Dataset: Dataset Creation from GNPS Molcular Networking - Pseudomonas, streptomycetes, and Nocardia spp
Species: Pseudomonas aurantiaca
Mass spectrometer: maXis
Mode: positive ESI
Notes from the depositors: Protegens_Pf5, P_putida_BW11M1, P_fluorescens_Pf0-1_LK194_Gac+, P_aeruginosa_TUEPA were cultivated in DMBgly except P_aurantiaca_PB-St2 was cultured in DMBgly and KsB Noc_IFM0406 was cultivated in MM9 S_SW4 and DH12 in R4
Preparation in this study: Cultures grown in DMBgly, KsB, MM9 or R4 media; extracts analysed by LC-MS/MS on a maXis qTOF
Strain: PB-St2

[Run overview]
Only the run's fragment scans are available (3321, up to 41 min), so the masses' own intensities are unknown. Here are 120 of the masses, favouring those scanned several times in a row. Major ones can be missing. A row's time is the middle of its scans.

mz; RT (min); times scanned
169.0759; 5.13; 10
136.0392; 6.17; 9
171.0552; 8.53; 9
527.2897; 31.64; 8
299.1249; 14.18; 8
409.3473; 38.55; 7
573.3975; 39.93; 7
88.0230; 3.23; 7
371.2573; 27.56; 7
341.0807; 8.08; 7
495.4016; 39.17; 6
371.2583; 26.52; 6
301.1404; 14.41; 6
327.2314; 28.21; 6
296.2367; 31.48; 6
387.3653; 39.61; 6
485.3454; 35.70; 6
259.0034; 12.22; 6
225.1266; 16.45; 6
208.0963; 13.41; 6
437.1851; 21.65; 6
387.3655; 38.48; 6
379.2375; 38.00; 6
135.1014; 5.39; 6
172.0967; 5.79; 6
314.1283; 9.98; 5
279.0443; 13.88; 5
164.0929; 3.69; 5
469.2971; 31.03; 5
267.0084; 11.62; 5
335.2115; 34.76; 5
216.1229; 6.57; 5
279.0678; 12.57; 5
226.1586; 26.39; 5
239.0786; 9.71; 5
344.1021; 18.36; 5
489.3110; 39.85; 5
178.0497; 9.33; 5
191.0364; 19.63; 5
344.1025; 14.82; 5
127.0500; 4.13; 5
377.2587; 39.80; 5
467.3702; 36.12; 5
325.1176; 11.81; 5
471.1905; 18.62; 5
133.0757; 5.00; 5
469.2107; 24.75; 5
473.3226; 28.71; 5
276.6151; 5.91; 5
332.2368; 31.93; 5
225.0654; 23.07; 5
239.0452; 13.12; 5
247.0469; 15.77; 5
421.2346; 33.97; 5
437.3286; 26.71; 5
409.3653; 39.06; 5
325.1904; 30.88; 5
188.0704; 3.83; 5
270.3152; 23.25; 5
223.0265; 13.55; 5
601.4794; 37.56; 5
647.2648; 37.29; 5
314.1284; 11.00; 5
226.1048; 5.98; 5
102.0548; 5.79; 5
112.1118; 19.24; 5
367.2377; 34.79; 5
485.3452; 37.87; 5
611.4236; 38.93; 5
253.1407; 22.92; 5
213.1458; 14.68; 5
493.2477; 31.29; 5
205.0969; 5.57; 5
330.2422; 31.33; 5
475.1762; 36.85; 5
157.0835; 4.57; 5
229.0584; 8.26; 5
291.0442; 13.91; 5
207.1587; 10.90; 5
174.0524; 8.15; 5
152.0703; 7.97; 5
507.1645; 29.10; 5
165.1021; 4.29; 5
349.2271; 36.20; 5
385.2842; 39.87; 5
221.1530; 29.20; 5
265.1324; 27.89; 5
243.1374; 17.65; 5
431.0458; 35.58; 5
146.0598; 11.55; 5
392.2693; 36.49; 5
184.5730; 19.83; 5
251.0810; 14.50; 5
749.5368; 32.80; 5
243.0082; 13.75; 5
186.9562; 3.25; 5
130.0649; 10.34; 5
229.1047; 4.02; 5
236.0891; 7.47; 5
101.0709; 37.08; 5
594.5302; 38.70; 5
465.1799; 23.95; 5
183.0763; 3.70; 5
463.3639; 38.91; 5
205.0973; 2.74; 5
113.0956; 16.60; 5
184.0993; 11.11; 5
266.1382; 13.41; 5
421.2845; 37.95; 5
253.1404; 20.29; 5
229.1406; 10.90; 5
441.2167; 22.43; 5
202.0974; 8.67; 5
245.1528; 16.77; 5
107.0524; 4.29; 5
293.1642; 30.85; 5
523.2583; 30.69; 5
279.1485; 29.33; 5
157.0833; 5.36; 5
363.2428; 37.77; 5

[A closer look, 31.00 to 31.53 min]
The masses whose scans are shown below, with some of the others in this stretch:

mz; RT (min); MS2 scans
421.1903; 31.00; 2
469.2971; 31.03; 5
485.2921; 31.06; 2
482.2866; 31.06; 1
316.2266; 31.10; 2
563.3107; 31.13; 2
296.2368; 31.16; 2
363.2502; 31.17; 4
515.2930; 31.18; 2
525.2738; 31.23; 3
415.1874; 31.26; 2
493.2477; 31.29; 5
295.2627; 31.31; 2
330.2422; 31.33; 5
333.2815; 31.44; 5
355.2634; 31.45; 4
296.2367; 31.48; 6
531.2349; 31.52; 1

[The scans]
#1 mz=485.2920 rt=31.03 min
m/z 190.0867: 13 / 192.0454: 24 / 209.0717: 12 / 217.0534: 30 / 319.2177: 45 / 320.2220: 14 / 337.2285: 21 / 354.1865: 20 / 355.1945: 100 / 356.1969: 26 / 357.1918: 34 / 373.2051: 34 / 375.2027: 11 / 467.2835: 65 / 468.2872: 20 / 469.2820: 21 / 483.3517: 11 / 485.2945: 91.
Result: Precursor loses H2O to 467.2835.

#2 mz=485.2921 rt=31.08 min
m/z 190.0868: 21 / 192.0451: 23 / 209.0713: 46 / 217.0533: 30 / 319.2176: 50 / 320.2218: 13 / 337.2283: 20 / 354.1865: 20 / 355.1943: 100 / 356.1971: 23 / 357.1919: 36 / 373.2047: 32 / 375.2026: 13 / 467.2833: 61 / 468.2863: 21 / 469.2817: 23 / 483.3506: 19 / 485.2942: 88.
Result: Precursor loses H2O to 467.2833.

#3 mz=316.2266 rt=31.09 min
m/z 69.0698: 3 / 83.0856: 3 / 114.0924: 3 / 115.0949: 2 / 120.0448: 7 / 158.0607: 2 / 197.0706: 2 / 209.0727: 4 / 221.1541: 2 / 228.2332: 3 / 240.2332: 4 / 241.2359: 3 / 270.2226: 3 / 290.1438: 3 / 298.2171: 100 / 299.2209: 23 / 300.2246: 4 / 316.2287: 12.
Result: C20H30NO2+; most likely C20H29NO2 as [M+H]+. No structure assigned. Estimated probability 0.93. Likely class: Quinolines and derivatives.
Peak formulas, by exact mass: 120.0448 C7H6NO+ loss of C13H24O; 298.2171 C20H28NO+ loss of H2O; 316.2287 precursor

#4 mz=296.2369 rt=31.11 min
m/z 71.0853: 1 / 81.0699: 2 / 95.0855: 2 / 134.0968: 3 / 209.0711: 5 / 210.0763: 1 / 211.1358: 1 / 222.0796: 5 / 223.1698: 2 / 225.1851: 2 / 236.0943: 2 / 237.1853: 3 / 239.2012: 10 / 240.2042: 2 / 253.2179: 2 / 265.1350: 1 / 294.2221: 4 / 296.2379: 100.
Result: Tentative composition C21H30N+.

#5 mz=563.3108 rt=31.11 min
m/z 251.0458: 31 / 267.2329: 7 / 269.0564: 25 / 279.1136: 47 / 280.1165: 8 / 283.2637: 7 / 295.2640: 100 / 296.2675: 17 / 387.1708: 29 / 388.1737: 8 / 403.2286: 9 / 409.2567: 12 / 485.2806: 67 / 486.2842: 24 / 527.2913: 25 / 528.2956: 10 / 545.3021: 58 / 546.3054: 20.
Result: C33H43N2O6+; most likely C33H42N2O6 as [M+H]+. No structure assigned. Estimated probability 0.79.
Peak formulas, by exact mass: 267.2329 C17H31O2+; 269.0564 C14H9N2O4+; 279.1136 C17H15N2O2+; 283.2637 C18H35O2+; 295.2640 C19H35O2+; 387.1708 C24H23N2O3+ loss of C9H20O3; 403.2286 C27H31O3+ loss of C6H12N2O3; 409.2567 C23H37O6+ loss of C10H6N2; 485.2806 C31H37N2O3+ loss of C2H6O3; 527.2913 C33H39N2O4+ loss of 2 H2O; 545.3021 C33H41N2O5+ loss of H2O

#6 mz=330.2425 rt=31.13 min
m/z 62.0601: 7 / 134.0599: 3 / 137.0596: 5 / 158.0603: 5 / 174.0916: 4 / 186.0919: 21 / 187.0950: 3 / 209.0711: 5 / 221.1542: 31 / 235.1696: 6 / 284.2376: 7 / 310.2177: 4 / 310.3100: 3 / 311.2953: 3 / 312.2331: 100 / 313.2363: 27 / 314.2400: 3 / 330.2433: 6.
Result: Ion formula C21H32NO2+; adduct and structure open. Estimated probability 0.94.
Peak formulas, by exact mass: 62.0601 C2H8NO+; 137.0596 C8H9O2+ loss of C13H23N; 158.0603 C10H8NO+ loss of C11H24O; 186.0919 C12H12NO+ loss of C9H20O; 221.1542 C14H21O2+ loss of C7H11N; 235.1696 C15H23O2+ loss of C6H9N; 284.2376 C20H30N+ loss of CH2O2; 312.2331 C21H30NO+ loss of H2O; 330.2433 precursor

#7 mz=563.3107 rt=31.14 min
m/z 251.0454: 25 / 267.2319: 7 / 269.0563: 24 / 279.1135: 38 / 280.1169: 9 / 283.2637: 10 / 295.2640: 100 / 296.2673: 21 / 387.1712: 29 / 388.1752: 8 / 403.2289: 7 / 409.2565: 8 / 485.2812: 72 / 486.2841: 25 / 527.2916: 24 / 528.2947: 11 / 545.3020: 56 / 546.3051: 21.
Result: C33H43N2O6+; most likely C33H42N2O6 as [M+H]+. No structure assigned. Estimated probability 0.79.
Peak formulas, by exact mass: 267.2319 C17H31O2+; 269.0563 C14H9N2O4+; 279.1135 C17H15N2O2+; 283.2637 C18H35O2+; 295.2640 C19H35O2+; 387.1712 C24H23N2O3+ loss of C9H20O3; 403.2289 C27H31O3+ loss of C6H12N2O3; 409.2565 C23H37O6+ loss of C10H6N2; 485.2812 C31H37N2O3+ loss of C2H6O3; 527.2916 C33H39N2O4+ loss of 2 H2O; 545.3020 C33H41N2O5+ loss of H2O

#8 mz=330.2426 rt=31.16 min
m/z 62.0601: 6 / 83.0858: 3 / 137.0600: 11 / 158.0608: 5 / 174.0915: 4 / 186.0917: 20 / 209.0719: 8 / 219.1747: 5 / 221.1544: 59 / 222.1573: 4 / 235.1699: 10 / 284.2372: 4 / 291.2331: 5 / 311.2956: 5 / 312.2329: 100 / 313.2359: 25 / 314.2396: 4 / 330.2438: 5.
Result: Ion formula C21H32NO2+; adduct and structure open. Estimated probability 0.94.
Peak formulas, by exact mass: 62.0601 C2H8NO+; 137.0600 C8H9O2+ loss of C13H23N; 158.0608 C10H8NO+ loss of C11H24O; 174.0915 C11H12NO+ loss of C10H20O; 186.0917 C12H12NO+ loss of C9H20O; 219.1747 C15H23O+ loss of C6H9NO; 221.1544 C14H21O2+ loss of C7H11N; 235.1699 C15H23O2+ loss of C6H9N; 284.2372 C20H30N+ loss of CH2O2; 291.2331 C19H31O2+ loss of C2HN; 312.2329 C21H30NO+ loss of H2O; 330.2438 precursor

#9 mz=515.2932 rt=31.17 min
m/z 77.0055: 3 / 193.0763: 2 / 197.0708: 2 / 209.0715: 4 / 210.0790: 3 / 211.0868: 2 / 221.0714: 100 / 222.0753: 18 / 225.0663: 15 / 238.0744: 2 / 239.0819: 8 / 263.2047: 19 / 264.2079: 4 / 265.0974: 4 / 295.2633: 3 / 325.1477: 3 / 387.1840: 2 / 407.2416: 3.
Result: Formula candidates: C29H43N2O4S+ 0.16.

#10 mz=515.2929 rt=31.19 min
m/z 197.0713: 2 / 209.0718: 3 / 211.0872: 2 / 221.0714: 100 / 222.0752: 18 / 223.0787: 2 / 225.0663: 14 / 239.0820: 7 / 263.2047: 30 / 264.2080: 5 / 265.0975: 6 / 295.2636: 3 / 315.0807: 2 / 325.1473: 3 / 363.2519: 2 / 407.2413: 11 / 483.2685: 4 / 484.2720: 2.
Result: Formula candidates: C29H43N2O4S+ 0.14.

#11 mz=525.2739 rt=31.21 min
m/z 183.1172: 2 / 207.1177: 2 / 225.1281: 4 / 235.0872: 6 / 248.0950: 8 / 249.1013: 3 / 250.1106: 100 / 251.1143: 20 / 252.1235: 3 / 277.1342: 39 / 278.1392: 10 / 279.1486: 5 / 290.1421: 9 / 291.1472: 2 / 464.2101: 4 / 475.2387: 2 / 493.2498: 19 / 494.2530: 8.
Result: Tentative composition C33H37N2O4+. Estimated probability 0.65.
Peak formulas, by exact mass: 235.0872 C15H11N2O+; 250.1106 C16H14N2O+•; 277.1342 C18H17N2O+; 279.1486 C18H19N2O+; 493.2498 C32H33N2O3+ loss of CH4O

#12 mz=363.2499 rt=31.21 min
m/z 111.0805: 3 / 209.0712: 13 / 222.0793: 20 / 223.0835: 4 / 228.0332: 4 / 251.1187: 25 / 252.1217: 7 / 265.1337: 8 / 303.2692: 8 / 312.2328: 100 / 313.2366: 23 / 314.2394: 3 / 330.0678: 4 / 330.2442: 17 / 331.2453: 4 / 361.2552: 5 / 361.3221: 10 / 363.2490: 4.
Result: Tentative composition C20H36NaO4+. This ion alone may not settle the call. Much of the strong signal is not assigned to this ion.

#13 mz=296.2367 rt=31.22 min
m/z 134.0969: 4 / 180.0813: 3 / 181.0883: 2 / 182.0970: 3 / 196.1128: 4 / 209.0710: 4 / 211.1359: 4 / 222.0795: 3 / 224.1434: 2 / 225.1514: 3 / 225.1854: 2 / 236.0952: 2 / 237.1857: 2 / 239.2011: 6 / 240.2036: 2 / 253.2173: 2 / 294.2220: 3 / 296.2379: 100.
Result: Tentative composition C21H30N+.

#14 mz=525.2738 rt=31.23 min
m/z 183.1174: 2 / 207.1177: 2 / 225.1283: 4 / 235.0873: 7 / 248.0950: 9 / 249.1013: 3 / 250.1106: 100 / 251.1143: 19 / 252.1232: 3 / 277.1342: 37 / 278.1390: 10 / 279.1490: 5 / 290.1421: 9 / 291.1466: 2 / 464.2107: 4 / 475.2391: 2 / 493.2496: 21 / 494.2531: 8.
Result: Tentative composition C33H37N2O4+. Estimated probability 0.65.
Peak formulas, by exact mass: 225.1283 C16H17O+; 235.0873 C15H11N2O+; 250.1106 C16H14N2O+•; 277.1342 C18H17N2O+; 279.1490 C18H19N2O+; 493.2496 C32H33N2O3+ loss of CH4O

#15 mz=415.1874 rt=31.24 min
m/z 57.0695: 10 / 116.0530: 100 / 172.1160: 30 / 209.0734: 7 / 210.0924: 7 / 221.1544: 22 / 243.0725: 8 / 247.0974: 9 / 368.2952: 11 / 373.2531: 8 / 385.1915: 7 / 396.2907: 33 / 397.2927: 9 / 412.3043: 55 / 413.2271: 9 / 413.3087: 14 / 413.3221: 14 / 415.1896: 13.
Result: Low-mass fragments fit 57.0695 C4H9+.

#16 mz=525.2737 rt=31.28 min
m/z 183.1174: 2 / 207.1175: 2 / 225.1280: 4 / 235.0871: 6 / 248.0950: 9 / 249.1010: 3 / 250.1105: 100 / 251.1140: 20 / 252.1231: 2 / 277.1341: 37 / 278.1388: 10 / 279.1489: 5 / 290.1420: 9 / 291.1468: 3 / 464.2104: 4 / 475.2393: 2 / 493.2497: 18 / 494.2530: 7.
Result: Tentative composition C33H37N2O4+. Estimated probability 0.65.
Peak formulas, by exact mass: 225.1280 C16H17O+; 235.0871 C15H11N2O+; 250.1105 C16H14N2O+•; 277.1341 C18H17N2O+; 279.1489 C18H19N2O+; 493.2497 C32H33N2O3+ loss of CH4O

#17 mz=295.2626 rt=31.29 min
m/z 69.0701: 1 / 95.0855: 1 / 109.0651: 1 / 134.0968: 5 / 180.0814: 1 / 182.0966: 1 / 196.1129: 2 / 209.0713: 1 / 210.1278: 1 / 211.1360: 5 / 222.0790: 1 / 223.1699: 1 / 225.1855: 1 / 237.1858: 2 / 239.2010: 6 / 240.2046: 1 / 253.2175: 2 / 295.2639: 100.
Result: C19H35O2+; most likely C19H34O2 as [M+H]+. No structure assigned.

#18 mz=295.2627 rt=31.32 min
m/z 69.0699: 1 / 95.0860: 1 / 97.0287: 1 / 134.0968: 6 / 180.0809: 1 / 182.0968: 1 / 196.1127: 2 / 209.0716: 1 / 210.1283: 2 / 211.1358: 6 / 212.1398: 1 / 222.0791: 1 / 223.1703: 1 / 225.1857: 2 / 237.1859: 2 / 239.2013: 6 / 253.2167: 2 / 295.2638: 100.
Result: C19H35O2+; most likely C19H34O2 as [M+H]+. No structure assigned.

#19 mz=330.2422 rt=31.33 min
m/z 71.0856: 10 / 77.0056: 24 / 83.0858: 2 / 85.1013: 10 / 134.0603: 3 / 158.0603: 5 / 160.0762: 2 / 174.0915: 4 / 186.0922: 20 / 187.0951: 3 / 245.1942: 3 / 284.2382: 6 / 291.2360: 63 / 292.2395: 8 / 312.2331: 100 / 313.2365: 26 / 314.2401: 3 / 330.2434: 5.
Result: C21H32NO2+; most likely C21H31NO2 as [M+H]+. No structure assigned. This scan alone may not settle the call. Estimated probability 0.71.
Peak formulas, by exact mass: 71.0856 C5H11+; 85.1013 C6H13+; 158.0603 C10H8NO+ loss of C11H24O; 186.0922 C12H12NO+ loss of C9H20O; 284.2382 C20H30N+ loss of CH2O2; 312.2331 C21H30NO+ loss of H2O; 330.2434 precursor

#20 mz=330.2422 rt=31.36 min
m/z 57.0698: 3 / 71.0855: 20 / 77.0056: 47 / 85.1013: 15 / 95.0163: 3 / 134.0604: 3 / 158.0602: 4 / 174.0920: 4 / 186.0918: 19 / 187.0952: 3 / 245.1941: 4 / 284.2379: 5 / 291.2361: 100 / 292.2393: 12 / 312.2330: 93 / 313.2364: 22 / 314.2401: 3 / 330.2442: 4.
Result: Precursor loses H2O to 312.2330. Low-mass fragments fit 85.1013 C6H13+, 71.0855 C5H11+.

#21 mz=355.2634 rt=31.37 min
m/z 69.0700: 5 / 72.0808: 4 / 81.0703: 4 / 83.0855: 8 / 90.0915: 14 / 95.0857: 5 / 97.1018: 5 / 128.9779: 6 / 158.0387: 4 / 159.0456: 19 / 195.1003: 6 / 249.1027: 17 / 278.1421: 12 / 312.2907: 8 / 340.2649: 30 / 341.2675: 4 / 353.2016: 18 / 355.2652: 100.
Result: Probably not a sample metabolite as such: calcium adduct ion, CaC18H39N2O2+. Estimated probability 0.52.

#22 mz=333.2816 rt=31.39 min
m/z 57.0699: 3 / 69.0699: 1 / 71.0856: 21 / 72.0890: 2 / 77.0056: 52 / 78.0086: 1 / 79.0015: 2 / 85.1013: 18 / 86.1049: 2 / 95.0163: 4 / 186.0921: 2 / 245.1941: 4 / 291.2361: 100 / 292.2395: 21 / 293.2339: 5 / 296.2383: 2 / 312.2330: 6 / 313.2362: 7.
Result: Precursor loses C3H6 to 291.2361. Low-mass fragments fit 85.1013 C6H13+, 71.0856 C5H11+. Formula candidates: C19H41O2S+ 0.21.

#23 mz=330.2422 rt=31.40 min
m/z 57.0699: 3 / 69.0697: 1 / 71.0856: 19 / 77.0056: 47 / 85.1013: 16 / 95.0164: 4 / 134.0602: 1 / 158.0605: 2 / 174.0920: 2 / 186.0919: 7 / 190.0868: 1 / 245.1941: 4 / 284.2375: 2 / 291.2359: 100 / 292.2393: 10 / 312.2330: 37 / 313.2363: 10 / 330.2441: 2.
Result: Precursor loses H2O to 312.2330. Low-mass fragments fit 85.1013 C6H13+, 71.0856 C5H11+.

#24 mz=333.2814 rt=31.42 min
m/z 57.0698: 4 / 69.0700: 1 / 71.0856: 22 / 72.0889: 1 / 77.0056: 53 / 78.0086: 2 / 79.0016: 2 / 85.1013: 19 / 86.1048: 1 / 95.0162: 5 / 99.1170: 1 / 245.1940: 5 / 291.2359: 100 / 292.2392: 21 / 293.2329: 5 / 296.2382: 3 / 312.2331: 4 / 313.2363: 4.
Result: Precursor loses C3H6 to 291.2359. Low-mass fragments fit 85.1013 C6H13+, 71.0856 C5H11+. Formula candidates: C19H41O2S+ 0.17.

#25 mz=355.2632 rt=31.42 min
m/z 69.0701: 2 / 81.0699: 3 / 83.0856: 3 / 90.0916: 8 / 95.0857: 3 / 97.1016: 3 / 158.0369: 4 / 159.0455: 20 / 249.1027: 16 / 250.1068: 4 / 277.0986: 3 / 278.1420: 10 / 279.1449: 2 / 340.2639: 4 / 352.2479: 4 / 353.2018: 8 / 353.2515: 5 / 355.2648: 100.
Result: Probably not a sample metabolite as such: calcium adduct ion, CaC18H39N2O2+. Estimated probability 0.52.

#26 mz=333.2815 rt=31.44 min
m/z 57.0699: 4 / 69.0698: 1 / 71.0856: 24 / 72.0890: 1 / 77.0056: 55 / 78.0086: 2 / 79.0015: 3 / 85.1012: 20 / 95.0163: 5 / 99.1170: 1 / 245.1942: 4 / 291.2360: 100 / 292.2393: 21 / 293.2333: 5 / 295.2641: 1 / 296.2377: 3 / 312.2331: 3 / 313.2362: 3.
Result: Precursor loses C3H6 to 291.2360. Low-mass fragments fit 85.1012 C6H13+, 71.0856 C5H11+. Formula candidates: C19H41O2S+ 0.17.

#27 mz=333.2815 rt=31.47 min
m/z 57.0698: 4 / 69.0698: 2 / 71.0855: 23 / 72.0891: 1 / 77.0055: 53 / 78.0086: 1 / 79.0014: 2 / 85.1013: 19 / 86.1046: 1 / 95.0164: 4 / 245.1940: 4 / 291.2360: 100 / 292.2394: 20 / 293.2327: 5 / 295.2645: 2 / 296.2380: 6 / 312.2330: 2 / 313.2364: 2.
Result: Precursor loses C3H6 to 291.2360. Low-mass fragments fit 85.1013 C6H13+, 71.0855 C5H11+. Formula candidates: C19H41O2S+ 0.17.

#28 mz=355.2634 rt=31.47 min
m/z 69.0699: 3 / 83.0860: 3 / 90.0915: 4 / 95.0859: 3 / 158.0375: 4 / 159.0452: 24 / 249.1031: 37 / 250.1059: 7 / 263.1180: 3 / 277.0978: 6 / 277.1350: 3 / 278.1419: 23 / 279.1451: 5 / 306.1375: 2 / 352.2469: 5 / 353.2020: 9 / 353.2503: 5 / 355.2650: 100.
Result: Probably not a sample metabolite as such: calcium adduct ion, CaC18H39N2O2+. Estimated probability 0.52.

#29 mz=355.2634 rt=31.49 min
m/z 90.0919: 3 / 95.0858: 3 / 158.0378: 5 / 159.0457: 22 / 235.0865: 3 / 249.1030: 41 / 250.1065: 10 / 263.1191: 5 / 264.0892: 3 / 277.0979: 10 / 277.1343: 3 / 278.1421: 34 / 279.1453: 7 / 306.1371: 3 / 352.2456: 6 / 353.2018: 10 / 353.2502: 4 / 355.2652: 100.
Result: Probably not a sample metabolite as such: calcium adduct ion, CaC18H39N2O2+. Estimated probability 0.52.

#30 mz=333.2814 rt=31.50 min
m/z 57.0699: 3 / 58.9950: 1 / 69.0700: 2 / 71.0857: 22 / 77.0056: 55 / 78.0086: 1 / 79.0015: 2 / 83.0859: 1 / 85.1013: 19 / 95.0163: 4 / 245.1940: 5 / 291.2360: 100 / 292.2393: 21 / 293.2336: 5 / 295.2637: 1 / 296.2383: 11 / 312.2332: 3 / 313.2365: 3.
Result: Precursor loses C3H6 to 291.2360. Low-mass fragments fit 85.1013 C6H13+, 71.0857 C5H11+. Formula candidates: C19H41O2S+ 0.18.

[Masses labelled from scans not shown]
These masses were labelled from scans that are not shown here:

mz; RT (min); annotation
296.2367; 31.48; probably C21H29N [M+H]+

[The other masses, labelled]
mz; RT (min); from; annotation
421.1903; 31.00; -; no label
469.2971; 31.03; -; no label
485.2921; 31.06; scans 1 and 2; no label
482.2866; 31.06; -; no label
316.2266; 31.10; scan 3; probably C20H29NO2 [M+H]+
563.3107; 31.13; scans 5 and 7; probably C33H42N2O6 [M+H]+
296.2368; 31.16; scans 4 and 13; tentatively C21H30N+
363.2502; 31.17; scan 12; tentatively C20H36NaO4+ (the spectrum may be mixed)
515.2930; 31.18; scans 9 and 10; no label
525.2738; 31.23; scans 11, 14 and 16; tentatively C33H37N2O4+
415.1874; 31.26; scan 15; no label
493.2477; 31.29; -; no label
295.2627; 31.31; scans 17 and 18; probably C19H34O2 [M+H]+
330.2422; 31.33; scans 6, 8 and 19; probably C21H31NO2 [M+H]+
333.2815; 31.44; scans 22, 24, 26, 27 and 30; no label
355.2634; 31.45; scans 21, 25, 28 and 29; probably a calcium adduct ion
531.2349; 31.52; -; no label